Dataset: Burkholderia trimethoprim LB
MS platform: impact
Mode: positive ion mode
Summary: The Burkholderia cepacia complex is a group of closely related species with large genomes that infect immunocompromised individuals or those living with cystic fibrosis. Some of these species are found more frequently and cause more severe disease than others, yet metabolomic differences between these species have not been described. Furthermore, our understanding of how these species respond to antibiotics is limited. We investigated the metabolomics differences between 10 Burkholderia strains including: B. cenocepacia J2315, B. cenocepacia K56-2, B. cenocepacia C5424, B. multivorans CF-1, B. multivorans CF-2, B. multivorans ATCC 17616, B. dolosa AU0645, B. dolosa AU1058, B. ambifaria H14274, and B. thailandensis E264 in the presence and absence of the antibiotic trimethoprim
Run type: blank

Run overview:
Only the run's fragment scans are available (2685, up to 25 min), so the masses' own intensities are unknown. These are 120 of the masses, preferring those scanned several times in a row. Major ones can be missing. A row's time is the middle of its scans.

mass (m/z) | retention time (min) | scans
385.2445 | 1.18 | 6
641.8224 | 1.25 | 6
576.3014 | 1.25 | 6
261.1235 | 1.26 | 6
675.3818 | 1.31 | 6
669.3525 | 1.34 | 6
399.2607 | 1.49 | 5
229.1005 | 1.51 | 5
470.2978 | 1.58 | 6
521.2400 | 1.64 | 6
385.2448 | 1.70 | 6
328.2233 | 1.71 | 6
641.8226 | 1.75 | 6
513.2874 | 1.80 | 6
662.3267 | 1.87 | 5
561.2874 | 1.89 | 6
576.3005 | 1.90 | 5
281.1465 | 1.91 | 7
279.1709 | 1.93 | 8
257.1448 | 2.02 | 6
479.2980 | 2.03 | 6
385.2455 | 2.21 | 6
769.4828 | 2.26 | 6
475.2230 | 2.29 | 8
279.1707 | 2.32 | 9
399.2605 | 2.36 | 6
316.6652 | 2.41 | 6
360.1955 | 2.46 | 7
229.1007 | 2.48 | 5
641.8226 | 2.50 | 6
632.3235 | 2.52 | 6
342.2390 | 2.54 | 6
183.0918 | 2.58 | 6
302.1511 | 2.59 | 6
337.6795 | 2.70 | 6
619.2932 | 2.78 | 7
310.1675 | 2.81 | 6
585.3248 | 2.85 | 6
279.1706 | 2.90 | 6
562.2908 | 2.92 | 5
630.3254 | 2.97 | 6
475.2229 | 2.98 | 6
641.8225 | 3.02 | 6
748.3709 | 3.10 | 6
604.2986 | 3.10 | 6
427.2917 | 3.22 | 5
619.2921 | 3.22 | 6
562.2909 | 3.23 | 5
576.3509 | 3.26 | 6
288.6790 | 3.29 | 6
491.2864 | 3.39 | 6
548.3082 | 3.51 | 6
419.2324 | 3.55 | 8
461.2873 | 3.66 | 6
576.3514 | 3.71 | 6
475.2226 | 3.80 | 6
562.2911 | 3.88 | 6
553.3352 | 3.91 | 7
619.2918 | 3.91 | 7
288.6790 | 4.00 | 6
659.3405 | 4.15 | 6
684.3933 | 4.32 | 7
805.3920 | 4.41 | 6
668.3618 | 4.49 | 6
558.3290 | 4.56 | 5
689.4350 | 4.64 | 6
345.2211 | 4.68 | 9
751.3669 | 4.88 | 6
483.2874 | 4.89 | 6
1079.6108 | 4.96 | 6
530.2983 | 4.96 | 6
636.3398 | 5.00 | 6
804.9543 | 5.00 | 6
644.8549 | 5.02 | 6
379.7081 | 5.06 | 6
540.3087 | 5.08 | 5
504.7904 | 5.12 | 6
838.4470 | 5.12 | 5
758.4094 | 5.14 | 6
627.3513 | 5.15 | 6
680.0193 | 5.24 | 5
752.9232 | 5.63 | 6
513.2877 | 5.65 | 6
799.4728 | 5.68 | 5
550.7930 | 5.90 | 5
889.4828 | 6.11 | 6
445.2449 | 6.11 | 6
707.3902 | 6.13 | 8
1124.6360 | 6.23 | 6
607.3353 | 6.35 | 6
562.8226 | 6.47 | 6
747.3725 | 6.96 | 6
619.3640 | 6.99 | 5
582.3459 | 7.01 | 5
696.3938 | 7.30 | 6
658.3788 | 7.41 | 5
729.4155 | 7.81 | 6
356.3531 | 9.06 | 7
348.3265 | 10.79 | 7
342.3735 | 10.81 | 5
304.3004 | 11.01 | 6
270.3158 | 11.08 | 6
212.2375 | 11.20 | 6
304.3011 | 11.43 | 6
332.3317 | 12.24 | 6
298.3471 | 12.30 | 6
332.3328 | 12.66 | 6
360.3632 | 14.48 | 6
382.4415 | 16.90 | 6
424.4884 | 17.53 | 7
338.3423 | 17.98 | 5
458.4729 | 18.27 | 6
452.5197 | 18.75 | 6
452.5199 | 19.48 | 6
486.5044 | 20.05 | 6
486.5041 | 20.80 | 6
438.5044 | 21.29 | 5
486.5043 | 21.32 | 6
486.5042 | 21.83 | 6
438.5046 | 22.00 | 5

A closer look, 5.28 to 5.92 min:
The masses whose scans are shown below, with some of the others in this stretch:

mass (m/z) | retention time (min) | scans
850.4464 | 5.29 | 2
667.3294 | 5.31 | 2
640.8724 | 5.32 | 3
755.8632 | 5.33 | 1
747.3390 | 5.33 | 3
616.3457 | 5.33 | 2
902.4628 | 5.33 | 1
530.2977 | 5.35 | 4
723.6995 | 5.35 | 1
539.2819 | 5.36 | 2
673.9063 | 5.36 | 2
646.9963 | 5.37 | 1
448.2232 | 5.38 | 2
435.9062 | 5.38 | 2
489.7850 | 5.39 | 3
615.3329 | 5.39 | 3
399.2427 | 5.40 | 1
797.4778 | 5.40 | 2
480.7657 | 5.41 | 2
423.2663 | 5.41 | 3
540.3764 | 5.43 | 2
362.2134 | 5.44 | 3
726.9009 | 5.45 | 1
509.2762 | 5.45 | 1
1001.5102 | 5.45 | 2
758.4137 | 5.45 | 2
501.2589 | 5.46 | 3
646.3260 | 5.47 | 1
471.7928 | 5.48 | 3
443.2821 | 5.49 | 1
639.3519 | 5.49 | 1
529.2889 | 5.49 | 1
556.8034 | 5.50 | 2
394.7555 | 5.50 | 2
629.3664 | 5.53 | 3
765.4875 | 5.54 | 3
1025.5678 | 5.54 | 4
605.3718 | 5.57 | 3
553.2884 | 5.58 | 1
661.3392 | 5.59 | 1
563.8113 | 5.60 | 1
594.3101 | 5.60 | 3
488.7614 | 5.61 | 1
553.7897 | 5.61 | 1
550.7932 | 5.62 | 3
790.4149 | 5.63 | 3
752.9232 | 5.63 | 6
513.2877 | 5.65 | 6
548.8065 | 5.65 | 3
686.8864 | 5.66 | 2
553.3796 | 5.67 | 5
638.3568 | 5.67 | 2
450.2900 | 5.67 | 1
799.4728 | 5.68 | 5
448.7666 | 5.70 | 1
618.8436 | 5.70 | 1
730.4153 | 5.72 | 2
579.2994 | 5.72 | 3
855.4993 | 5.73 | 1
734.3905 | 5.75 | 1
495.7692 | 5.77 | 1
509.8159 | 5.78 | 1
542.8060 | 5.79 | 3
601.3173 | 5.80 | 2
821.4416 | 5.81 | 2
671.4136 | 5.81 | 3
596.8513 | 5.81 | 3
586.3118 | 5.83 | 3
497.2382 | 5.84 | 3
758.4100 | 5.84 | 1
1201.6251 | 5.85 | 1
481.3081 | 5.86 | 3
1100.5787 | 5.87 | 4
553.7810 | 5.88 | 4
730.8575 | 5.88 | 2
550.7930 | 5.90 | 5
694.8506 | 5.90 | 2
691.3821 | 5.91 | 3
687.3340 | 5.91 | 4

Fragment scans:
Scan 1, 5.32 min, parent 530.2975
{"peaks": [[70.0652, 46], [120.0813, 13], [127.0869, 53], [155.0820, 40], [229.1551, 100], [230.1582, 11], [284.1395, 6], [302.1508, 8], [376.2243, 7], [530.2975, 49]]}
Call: Ion C27H40N5O6+, likely [M+H]+ of C27H39N5O6; structure open. Estimated probability 1.00. Likely class: Polypeptides.
Fragment ions:
m/z 530.2975 precursor
m/z 284.1395 C16H18N3O2+
m/z 229.1551 C11H21N2O3+
m/z 155.0820 C7H11N2O2+
m/z 127.0869 C6H11N2O+
m/z 70.0652 C4H8N+
Structure candidates for C27H39N5O6 [M+H]+, most likely first:
CCC(C)C(NC(=O)C1CCCN1C(=O)C(Cc1ccccc1)NC(=O)C1CCCN1C(=O)CN)C(=O)O (49%)
CC(C)CC(NC(=O)C1CCCN1C(=O)C(Cc1ccccc1)NC(=O)C1CCCN1C(=O)CN)C(=O)O (21%)
other (30%)

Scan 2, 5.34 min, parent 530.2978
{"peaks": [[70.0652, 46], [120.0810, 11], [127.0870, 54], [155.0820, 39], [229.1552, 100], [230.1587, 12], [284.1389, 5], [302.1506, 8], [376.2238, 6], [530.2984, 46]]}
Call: Ion C27H40N5O6+, likely [M+H]+ of C27H39N5O6; structure open. Estimated probability 1.00. Likely class: Polypeptides.
Fragment ions:
m/z 530.2984 precursor
m/z 376.2238 C20H30N3O4+
m/z 302.1506 C16H20N3O3+
m/z 284.1389 C16H18N3O2+
m/z 229.1552 C11H21N2O3+
m/z 155.0820 C7H11N2O2+
m/z 127.0870 C6H11N2O+
m/z 70.0652 C4H8N+
Structure candidates for C27H39N5O6 [M+H]+, most likely first:
CCC(C)C(NC(=O)C1CCCN1C(=O)C(Cc1ccccc1)NC(=O)C1CCCN1C(=O)CN)C(=O)O (49%)
CC(C)CC(NC(=O)C1CCCN1C(=O)C(Cc1ccccc1)NC(=O)C1CCCN1C(=O)CN)C(=O)O (21%)
other (30%)

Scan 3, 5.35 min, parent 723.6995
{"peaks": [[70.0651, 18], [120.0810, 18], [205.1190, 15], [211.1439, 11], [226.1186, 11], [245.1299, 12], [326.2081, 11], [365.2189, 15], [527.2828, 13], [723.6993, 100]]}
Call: Low-mass fragments fit 70.0651 C4H8N+. Candidate ion formulas, none certain: C45H91N2O4+, score 0.14.

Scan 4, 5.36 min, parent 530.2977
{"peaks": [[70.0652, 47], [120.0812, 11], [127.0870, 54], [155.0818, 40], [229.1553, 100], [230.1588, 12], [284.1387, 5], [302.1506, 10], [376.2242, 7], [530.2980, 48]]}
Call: Ion C27H40N5O6+, likely [M+H]+ of C27H39N5O6; structure open. Estimated probability 1.00. Likely class: Polypeptides.
Fragment ions:
m/z 530.2980 precursor
m/z 302.1506 C16H20N3O3+
m/z 284.1387 C16H18N3O2+
m/z 229.1553 C11H21N2O3+
m/z 155.0818 C7H11N2O2+
m/z 127.0870 C6H11N2O+
m/z 70.0652 C4H8N+
Structure candidates for C27H39N5O6 [M+H]+, most likely first:
CCC(C)C(NC(=O)C1CCCN1C(=O)C(Cc1ccccc1)NC(=O)C1CCCN1C(=O)CN)C(=O)O (49%)
CC(C)CC(NC(=O)C1CCCN1C(=O)C(Cc1ccccc1)NC(=O)C1CCCN1C(=O)CN)C(=O)O (21%)
other (30%)

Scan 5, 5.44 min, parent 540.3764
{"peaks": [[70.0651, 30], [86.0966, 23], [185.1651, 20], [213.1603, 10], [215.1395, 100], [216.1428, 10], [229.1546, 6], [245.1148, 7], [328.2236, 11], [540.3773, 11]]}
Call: Ion C27H50N5O6+, likely [M+H]+ of C27H49N5O6; structure open. Estimated probability 0.97. Likely class: Polypeptides.
Fragment ions:
m/z 540.3773 precursor
m/z 328.2236 C16H30N3O4+
m/z 229.1546 C11H21N2O3+
m/z 215.1395 C10H19N2O3+
m/z 213.1603 C11H21N2O2+
m/z 185.1651 C10H21N2O+
m/z 86.0966 C5H12N+
m/z 70.0651 C4H8N+

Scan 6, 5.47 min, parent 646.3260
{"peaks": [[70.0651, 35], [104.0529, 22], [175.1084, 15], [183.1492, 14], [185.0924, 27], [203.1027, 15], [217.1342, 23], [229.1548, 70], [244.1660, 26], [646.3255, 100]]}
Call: Low-mass fragments fit 70.0651 C4H8N+.

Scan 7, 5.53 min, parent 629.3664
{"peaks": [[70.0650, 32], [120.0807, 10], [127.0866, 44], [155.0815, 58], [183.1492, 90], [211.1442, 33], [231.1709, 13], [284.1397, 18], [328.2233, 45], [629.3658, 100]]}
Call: Ion C32H49N6O7+, likely [M+H]+ of C32H48N6O7; structure open. Estimated probability 1.00. Likely class: Polypeptides.
Fragment ions:
m/z 629.3658 precursor
m/z 328.2233 C16H30N3O4+
m/z 284.1397 C16H18N3O2+
m/z 231.1709 C11H23N2O3+
m/z 211.1442 C11H19N2O2+
m/z 155.0815 C7H11N2O2+
m/z 127.0866 C6H11N2O+
m/z 70.0650 C4H8N+
Structure candidates for C32H48N6O7 [M+H]+, most likely first:
CCC(C)C(NC(=O)C1CCCN1C(=O)C(Cc1ccccc1)NC(=O)C1CCCN1C(=O)CN)C(=O)NC(C(=O)O)C(C)C (44%)
CC(C)CC(NC(=O)C1CCCN1C(=O)C(Cc1ccccc1)NC(=O)C1CCCN1C(=O)CN)C(=O)NC(C(=O)O)C(C)C (in silico) (7%)
other (49%)

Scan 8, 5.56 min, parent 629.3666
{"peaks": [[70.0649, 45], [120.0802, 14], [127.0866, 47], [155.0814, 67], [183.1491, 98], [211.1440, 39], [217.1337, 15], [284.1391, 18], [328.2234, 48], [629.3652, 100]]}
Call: Ion C32H49N6O7+, likely [M+H]+ of C32H48N6O7; structure open. Estimated probability 1.00. Likely class: Polypeptides.
Fragment ions:
m/z 629.3652 precursor
m/z 328.2234 C16H30N3O4+
m/z 284.1391 C16H18N3O2+
m/z 217.1337 C13H17N2O+
m/z 211.1440 C11H19N2O2+
m/z 155.0814 C7H11N2O2+
m/z 127.0866 C6H11N2O+
m/z 70.0649 C4H8N+
Structure candidates for C32H48N6O7 [M+H]+, most likely first:
CCC(C)C(NC(=O)C1CCCN1C(=O)C(Cc1ccccc1)NC(=O)C1CCCN1C(=O)CN)C(=O)NC(C(=O)O)C(C)C (44%)
CC(C)CC(NC(=O)C1CCCN1C(=O)C(Cc1ccccc1)NC(=O)C1CCCN1C(=O)CN)C(=O)NC(C(=O)O)C(C)C (in silico) (7%)
other (49%)

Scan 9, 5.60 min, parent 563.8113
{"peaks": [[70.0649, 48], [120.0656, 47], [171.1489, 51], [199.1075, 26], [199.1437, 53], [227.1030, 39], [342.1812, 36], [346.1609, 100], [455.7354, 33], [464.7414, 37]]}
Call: Low-mass fragments fit 171.1489 C9H19N2O+, 70.0649 C4H8N+.

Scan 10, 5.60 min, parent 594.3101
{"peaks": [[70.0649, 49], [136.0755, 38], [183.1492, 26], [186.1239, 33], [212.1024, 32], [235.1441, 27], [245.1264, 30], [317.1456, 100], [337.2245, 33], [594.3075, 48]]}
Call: Low-mass fragments fit 136.0755 C8H10NO+, 70.0649 C4H8N+.

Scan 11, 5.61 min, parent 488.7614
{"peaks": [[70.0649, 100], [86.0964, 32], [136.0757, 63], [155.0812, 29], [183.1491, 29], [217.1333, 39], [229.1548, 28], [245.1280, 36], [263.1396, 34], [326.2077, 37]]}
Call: Low-mass fragments fit 155.0812 C7H11N2O2+, 136.0757 C8H10NO+, 86.0964 C5H12N+, 70.0649 C4H8N+.

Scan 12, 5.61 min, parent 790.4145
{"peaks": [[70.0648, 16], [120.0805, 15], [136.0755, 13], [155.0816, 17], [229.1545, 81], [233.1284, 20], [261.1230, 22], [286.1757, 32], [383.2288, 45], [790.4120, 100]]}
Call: [M+H]+ of C41H55N7O9; probably CCC(C)C(NC(=O)C1CCCN1C(=O)CNC(=O)C1CCCN1C(=O)C(Cc1ccccc1)NC(=O)C1CCCN1C(=O)C(N)Cc1ccc(O)cc1)C(=O)O or a near isomer. Estimated probability 0.73.
Fragment ions:
m/z 790.4120 precursor
m/z 286.1757 C13H24N3O4+
m/z 261.1230 C14H17N2O3+
m/z 233.1284 C13H17N2O2+
m/z 229.1545 C11H21N2O3+
m/z 155.0816 C7H11N2O2+
m/z 136.0755 C8H10NO+
m/z 70.0648 C4H8N+

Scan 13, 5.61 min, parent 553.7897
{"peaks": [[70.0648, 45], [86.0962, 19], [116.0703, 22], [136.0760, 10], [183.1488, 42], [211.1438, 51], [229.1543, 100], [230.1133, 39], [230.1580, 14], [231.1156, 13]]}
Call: Low-mass fragments fit 136.0760 C8H10NO+, 116.0703 C5H10NO2+, 86.0962 C5H12N+, 70.0648 C4H8N+.

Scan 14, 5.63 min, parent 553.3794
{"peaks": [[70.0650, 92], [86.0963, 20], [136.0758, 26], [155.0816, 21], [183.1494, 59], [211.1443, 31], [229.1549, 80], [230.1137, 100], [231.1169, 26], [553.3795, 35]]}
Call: Ion C28H50N5O6+, likely [M+H]+ of C28H49N5O6; structure open. What was isolated is the M+1 isotope of that ion. Estimated probability 0.92.

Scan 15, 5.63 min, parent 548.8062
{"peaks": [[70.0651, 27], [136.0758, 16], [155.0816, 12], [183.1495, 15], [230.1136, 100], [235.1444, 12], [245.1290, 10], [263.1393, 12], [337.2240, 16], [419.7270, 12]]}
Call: Low-mass fragments fit 155.0816 C7H11N2O2+, 136.0758 C8H10NO+, 70.0651 C4H8N+.

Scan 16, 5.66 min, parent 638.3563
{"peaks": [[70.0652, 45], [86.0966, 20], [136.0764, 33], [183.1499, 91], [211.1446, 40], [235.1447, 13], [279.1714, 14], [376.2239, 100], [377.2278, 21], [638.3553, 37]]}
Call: Ion C34H48N5O7+, likely [M+H]+ of C34H47N5O7; structure open. Estimated probability 0.88. Likely class: Carboxylic acids and derivatives.
Fragment ions:
m/z 638.3553 precursor
m/z 376.2239 C20H30N3O4+
m/z 279.1714 C15H23N2O3+
m/z 235.1447 C13H19N2O2+
m/z 211.1446 C11H19N2O2+
m/z 136.0764 C8H10NO+
m/z 86.0966 C5H12N+
m/z 70.0652 C4H8N+
Structure candidates for C34H47N5O7 [M+H]+, most likely first:
CC(C)CC(NC(=O)C1CCCN1C(=O)C(NC(=O)C(N)Cc1ccc(O)cc1)C(C)C)C(=O)NC(Cc1ccccc1)C(=O)O (in silico) (8%)
CCC(C)C(NC(=O)C1CCCN1C(=O)C(NC(=O)C(N)Cc1ccc(O)cc1)C(C)C)C(=O)NC(Cc1ccccc1)C(=O)O (in silico) (5%)
other (87%)

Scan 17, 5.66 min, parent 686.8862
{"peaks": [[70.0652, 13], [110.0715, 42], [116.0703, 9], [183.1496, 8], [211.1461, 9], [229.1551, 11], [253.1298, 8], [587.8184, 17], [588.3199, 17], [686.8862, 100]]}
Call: Low-mass fragments fit 116.0703 C5H10NO2+, 70.0652 C4H8N+.

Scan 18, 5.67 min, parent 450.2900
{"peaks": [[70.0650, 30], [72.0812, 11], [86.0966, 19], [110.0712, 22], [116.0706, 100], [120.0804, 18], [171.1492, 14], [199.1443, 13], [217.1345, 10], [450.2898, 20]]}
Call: Low-mass fragments fit 171.1492 C9H19N2O+, 116.0706 C5H10NO2+, 110.0712 C5H8N3+, 86.0966 C5H12N+, 72.0812 C4H10N+, 70.0650 C4H8N+.

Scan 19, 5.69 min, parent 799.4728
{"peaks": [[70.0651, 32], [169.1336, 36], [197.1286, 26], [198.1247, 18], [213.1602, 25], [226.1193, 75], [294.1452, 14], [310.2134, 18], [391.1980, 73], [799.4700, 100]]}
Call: Ion C40H63N8O9+, likely [M+H]+ of C40H62N8O9; structure open. Estimated probability 0.78.
Fragment ions:
m/z 799.4700 precursor
m/z 226.1193 C10H16N3O3+
m/z 213.1602 C11H21N2O2+
m/z 197.1286 C10H17N2O2+
m/z 169.1336 C9H17N2O+
m/z 70.0651 C4H8N+

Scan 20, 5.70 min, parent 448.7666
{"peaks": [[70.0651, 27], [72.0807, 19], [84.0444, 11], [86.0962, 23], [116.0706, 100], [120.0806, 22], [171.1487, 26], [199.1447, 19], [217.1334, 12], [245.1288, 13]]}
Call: Low-mass fragments fit 116.0706 C5H10NO2+, 86.0962 C5H12N+, 84.0444 C4H6NO+, 72.0807 C4H10N+, 70.0651 C4H8N+.

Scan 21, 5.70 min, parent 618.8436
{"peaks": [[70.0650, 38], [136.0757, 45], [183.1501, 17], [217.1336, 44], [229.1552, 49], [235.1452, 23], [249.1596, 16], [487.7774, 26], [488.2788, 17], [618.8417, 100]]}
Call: Low-mass fragments fit 136.0757 C8H10NO+, 70.0650 C4H8N+.

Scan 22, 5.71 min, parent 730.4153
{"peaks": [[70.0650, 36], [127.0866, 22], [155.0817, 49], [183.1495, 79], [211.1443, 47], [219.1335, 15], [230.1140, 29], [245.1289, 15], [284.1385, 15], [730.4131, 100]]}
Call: Ion C36H56N7O9+, likely [M+H]+ of C36H55N7O9; structure open. Estimated probability 0.94. Likely class: Polypeptides.
Fragment ions:
m/z 730.4131 precursor
m/z 284.1385 C16H18N3O2+
m/z 245.1289 C14H17N2O2+
m/z 219.1335 C9H19N2O4+
m/z 211.1443 C11H19N2O2+
m/z 155.0817 C7H11N2O2+
m/z 127.0866 C6H11N2O+
m/z 70.0650 C4H8N+

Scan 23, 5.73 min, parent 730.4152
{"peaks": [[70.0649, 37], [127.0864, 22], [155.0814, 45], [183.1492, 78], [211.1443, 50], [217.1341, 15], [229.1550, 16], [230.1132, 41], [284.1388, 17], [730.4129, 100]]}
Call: Ion C36H56N7O9+, likely [M+H]+ of C36H55N7O9; structure open. Estimated probability 0.92. Likely class: Polypeptides.
Fragment ions:
m/z 730.4129 precursor
m/z 284.1388 C16H18N3O2+
m/z 230.1132 C9H16N3O4+
m/z 229.1550 C11H21N2O3+
m/z 217.1341 C13H17N2O+
m/z 211.1443 C11H19N2O2+
m/z 155.0814 C7H11N2O2+
m/z 127.0864 C6H11N2O+
m/z 70.0649 C4H8N+

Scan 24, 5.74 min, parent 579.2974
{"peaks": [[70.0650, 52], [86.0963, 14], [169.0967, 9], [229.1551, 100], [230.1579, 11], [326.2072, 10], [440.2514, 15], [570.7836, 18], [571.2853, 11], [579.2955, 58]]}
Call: Low-mass fragments fit 86.0963 C5H12N+, 70.0650 C4H8N+.

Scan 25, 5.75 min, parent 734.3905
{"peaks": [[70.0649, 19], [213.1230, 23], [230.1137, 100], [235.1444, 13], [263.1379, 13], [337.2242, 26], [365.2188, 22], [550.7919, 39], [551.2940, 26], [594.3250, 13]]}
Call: Low-mass fragments fit 70.0649 C4H8N+.

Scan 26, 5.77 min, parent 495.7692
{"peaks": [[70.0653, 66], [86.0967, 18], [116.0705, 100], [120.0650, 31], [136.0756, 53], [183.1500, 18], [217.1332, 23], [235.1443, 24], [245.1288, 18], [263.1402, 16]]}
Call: Low-mass fragments fit 136.0756 C8H10NO+, 120.0650 C4H10NO3+, 116.0705 C5H10NO2+, 86.0967 C5H12N+, 70.0653 C4H8N+.

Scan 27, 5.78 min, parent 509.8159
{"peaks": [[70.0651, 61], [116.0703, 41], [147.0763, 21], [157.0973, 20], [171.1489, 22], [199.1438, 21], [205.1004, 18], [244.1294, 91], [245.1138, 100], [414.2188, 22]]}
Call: Low-mass fragments fit 171.1489 C9H19N2O+, 157.0973 C7H13N2O2+, 147.0763 C5H11N2O3+, 116.0703 C5H10NO2+, 70.0651 C4H8N+.

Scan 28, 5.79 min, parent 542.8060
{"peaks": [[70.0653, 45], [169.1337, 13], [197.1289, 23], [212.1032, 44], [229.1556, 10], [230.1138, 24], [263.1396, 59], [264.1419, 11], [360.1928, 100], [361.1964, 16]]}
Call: Low-mass fragments fit 169.1337 C9H17N2O+, 70.0653 C4H8N+.

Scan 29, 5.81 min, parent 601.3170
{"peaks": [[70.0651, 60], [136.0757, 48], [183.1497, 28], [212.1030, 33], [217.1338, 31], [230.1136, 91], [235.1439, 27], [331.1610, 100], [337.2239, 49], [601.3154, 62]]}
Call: Low-mass fragments fit 136.0757 C8H10NO+, 70.0651 C4H8N+.

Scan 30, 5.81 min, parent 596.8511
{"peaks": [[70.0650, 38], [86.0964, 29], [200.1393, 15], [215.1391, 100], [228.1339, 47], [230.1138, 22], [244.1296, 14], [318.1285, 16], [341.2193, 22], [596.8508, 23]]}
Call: Low-mass fragments fit 86.0964 C5H12N+, 70.0650 C4H8N+.

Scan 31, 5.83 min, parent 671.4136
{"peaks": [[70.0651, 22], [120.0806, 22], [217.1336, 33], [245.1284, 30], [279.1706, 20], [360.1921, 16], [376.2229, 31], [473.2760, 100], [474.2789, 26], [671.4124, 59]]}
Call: Tentatively CC(C)CC(NC(=O)C(Cc1ccccc1)NC(=O)C1CCCN1C(=O)C1CCCN1C(=O)C(NC(=O)C(N)C(C)C)C(C)C)C(=O)O or a related isomer (C35H54N6O7, [M+H]+). Estimated probability 0.57. Likely class: Polypeptides.
Fragment ions:
m/z 671.4124 precursor
m/z 473.2760 C25H37N4O5+
m/z 376.2229 C20H30N3O4+
m/z 360.1921 C19H26N3O4+
m/z 279.1706 C15H23N2O3+
m/z 245.1284 C14H17N2O2+
m/z 217.1336 C13H17N2O+
m/z 70.0651 C4H8N+

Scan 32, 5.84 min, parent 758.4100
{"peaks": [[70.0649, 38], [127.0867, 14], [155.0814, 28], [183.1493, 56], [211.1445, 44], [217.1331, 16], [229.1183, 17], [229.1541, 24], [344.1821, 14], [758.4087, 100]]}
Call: Ion C37H56N7O10+, likely [M+H]+ of C37H55N7O10; structure open. Estimated probability 0.79.
Fragment ions:
m/z 758.4087 precursor
m/z 229.1541 C11H21N2O3+
m/z 229.1183 C10H17N2O4+
m/z 217.1331 C13H17N2O+
m/z 211.1445 C11H19N2O2+
m/z 155.0814 C7H11N2O2+
m/z 127.0867 C6H11N2O+
m/z 70.0649 C4H8N+

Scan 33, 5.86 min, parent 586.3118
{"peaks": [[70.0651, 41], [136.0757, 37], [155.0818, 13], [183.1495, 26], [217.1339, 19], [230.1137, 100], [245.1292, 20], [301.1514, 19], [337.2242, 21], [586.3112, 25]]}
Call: Low-mass fragments fit 155.0818 C7H11N2O2+, 136.0757 C8H10NO+, 70.0651 C4H8N+.

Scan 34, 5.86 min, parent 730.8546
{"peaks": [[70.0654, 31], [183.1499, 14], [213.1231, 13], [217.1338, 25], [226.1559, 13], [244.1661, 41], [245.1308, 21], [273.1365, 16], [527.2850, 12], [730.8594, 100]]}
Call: Low-mass fragments fit 70.0654 C4H8N+.

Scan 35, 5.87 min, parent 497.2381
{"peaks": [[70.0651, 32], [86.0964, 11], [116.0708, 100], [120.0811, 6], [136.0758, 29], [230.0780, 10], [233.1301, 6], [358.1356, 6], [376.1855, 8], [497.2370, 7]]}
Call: Low-mass fragments fit 136.0758 C8H10NO+, 116.0708 C5H10NO2+, 86.0964 C5H12N+, 70.0651 C4H8N+.

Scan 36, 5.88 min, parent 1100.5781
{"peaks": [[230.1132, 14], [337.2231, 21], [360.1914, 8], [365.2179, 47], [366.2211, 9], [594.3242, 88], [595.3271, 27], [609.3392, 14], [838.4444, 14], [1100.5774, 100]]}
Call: Composition C55H78N11O13+; not identified further.

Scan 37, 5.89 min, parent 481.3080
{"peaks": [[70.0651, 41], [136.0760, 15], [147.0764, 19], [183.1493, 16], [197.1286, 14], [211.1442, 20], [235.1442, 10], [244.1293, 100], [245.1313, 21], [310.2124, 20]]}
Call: Low-mass fragments fit 147.0764 C5H11N2O3+, 136.0760 C8H10NO+, 70.0651 C4H8N+.

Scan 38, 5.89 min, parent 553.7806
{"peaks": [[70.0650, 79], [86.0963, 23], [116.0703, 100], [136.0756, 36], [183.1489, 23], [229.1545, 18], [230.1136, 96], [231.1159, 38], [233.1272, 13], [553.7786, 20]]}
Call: Low-mass fragments fit 136.0756 C8H10NO+, 116.0703 C5H10NO2+, 86.0963 C5H12N+, 70.0650 C4H8N+.

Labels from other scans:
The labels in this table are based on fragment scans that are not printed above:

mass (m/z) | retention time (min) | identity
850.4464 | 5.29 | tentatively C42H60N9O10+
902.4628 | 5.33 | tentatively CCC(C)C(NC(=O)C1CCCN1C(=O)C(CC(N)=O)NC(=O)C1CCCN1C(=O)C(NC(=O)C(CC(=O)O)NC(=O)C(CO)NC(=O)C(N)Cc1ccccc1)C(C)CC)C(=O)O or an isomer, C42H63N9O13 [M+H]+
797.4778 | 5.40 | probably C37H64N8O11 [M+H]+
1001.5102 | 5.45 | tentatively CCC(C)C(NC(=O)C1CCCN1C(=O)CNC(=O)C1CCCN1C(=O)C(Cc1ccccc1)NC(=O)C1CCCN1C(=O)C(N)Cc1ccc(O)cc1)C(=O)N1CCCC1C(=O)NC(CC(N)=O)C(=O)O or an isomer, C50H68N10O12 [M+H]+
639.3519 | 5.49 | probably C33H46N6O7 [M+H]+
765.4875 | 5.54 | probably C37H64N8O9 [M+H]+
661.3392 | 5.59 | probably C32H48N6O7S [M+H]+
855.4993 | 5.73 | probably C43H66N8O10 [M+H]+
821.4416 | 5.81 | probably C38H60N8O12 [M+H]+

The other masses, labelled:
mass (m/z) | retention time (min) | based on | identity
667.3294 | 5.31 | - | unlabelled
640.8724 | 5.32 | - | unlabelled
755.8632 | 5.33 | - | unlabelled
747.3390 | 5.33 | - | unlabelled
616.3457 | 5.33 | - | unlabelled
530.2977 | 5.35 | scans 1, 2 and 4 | probably C27H39N5O6 [M+H]+
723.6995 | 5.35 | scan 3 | unlabelled
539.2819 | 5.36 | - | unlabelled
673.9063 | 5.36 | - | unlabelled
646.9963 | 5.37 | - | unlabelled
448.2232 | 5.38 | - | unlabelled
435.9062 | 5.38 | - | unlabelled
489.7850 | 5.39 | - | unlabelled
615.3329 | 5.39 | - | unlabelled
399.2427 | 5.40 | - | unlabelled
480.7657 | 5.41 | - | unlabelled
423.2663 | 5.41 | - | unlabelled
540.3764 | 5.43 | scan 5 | probably C27H49N5O6 [M+H]+
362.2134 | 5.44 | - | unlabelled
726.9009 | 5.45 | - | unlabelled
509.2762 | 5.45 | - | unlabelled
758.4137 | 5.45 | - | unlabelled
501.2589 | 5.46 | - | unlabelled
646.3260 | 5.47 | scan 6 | unlabelled
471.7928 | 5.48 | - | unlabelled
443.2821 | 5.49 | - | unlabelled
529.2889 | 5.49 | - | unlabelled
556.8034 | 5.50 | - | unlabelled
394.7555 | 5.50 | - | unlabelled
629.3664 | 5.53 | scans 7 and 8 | probably C32H48N6O7 [M+H]+
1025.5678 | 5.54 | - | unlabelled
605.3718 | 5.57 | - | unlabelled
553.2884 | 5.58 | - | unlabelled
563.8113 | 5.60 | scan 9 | unlabelled
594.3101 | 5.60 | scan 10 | unlabelled
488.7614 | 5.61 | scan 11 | unlabelled
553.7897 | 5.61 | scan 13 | unlabelled
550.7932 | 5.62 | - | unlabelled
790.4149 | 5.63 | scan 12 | likely CCC(C)C(NC(=O)C1CCCN1C(=O)CNC(=O)C1CCCN1C(=O)C(Cc1ccccc1)NC(=O)C1CCCN1C(=O)C(N)Cc1ccc(O)cc1)C(=O)O or an isomer, C41H55N7O9 [M+H]+
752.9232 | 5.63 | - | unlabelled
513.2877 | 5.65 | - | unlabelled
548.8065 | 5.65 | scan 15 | unlabelled
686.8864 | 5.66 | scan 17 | unlabelled
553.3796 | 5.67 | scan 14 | perhaps an isotope peak of C28H50N5O6+
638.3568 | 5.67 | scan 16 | probably C34H47N5O7 [M+H]+
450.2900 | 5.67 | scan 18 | unlabelled
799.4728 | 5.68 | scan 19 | probably C40H62N8O9 [M+H]+
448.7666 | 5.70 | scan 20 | unlabelled
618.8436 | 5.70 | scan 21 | unlabelled
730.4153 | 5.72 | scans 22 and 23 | probably C36H55N7O9 [M+H]+
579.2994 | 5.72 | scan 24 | unlabelled
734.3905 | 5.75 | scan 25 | unlabelled
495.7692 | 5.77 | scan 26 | unlabelled
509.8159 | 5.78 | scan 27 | unlabelled
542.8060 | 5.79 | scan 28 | unlabelled
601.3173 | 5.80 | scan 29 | unlabelled
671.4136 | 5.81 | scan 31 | tentatively CC(C)CC(NC(=O)C(Cc1ccccc1)NC(=O)C1CCCN1C(=O)C1CCCN1C(=O)C(NC(=O)C(N)C(C)C)C(C)C)C(=O)O or an isomer, C35H54N6O7 [M+H]+
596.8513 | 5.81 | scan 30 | unlabelled
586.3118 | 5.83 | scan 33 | unlabelled
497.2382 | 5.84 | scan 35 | unlabelled
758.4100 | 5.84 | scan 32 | probably C37H55N7O10 [M+H]+
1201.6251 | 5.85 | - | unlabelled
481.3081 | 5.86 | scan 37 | unlabelled
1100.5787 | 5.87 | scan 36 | probably C55H78N11O13+
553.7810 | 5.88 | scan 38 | unlabelled
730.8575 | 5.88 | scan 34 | unlabelled
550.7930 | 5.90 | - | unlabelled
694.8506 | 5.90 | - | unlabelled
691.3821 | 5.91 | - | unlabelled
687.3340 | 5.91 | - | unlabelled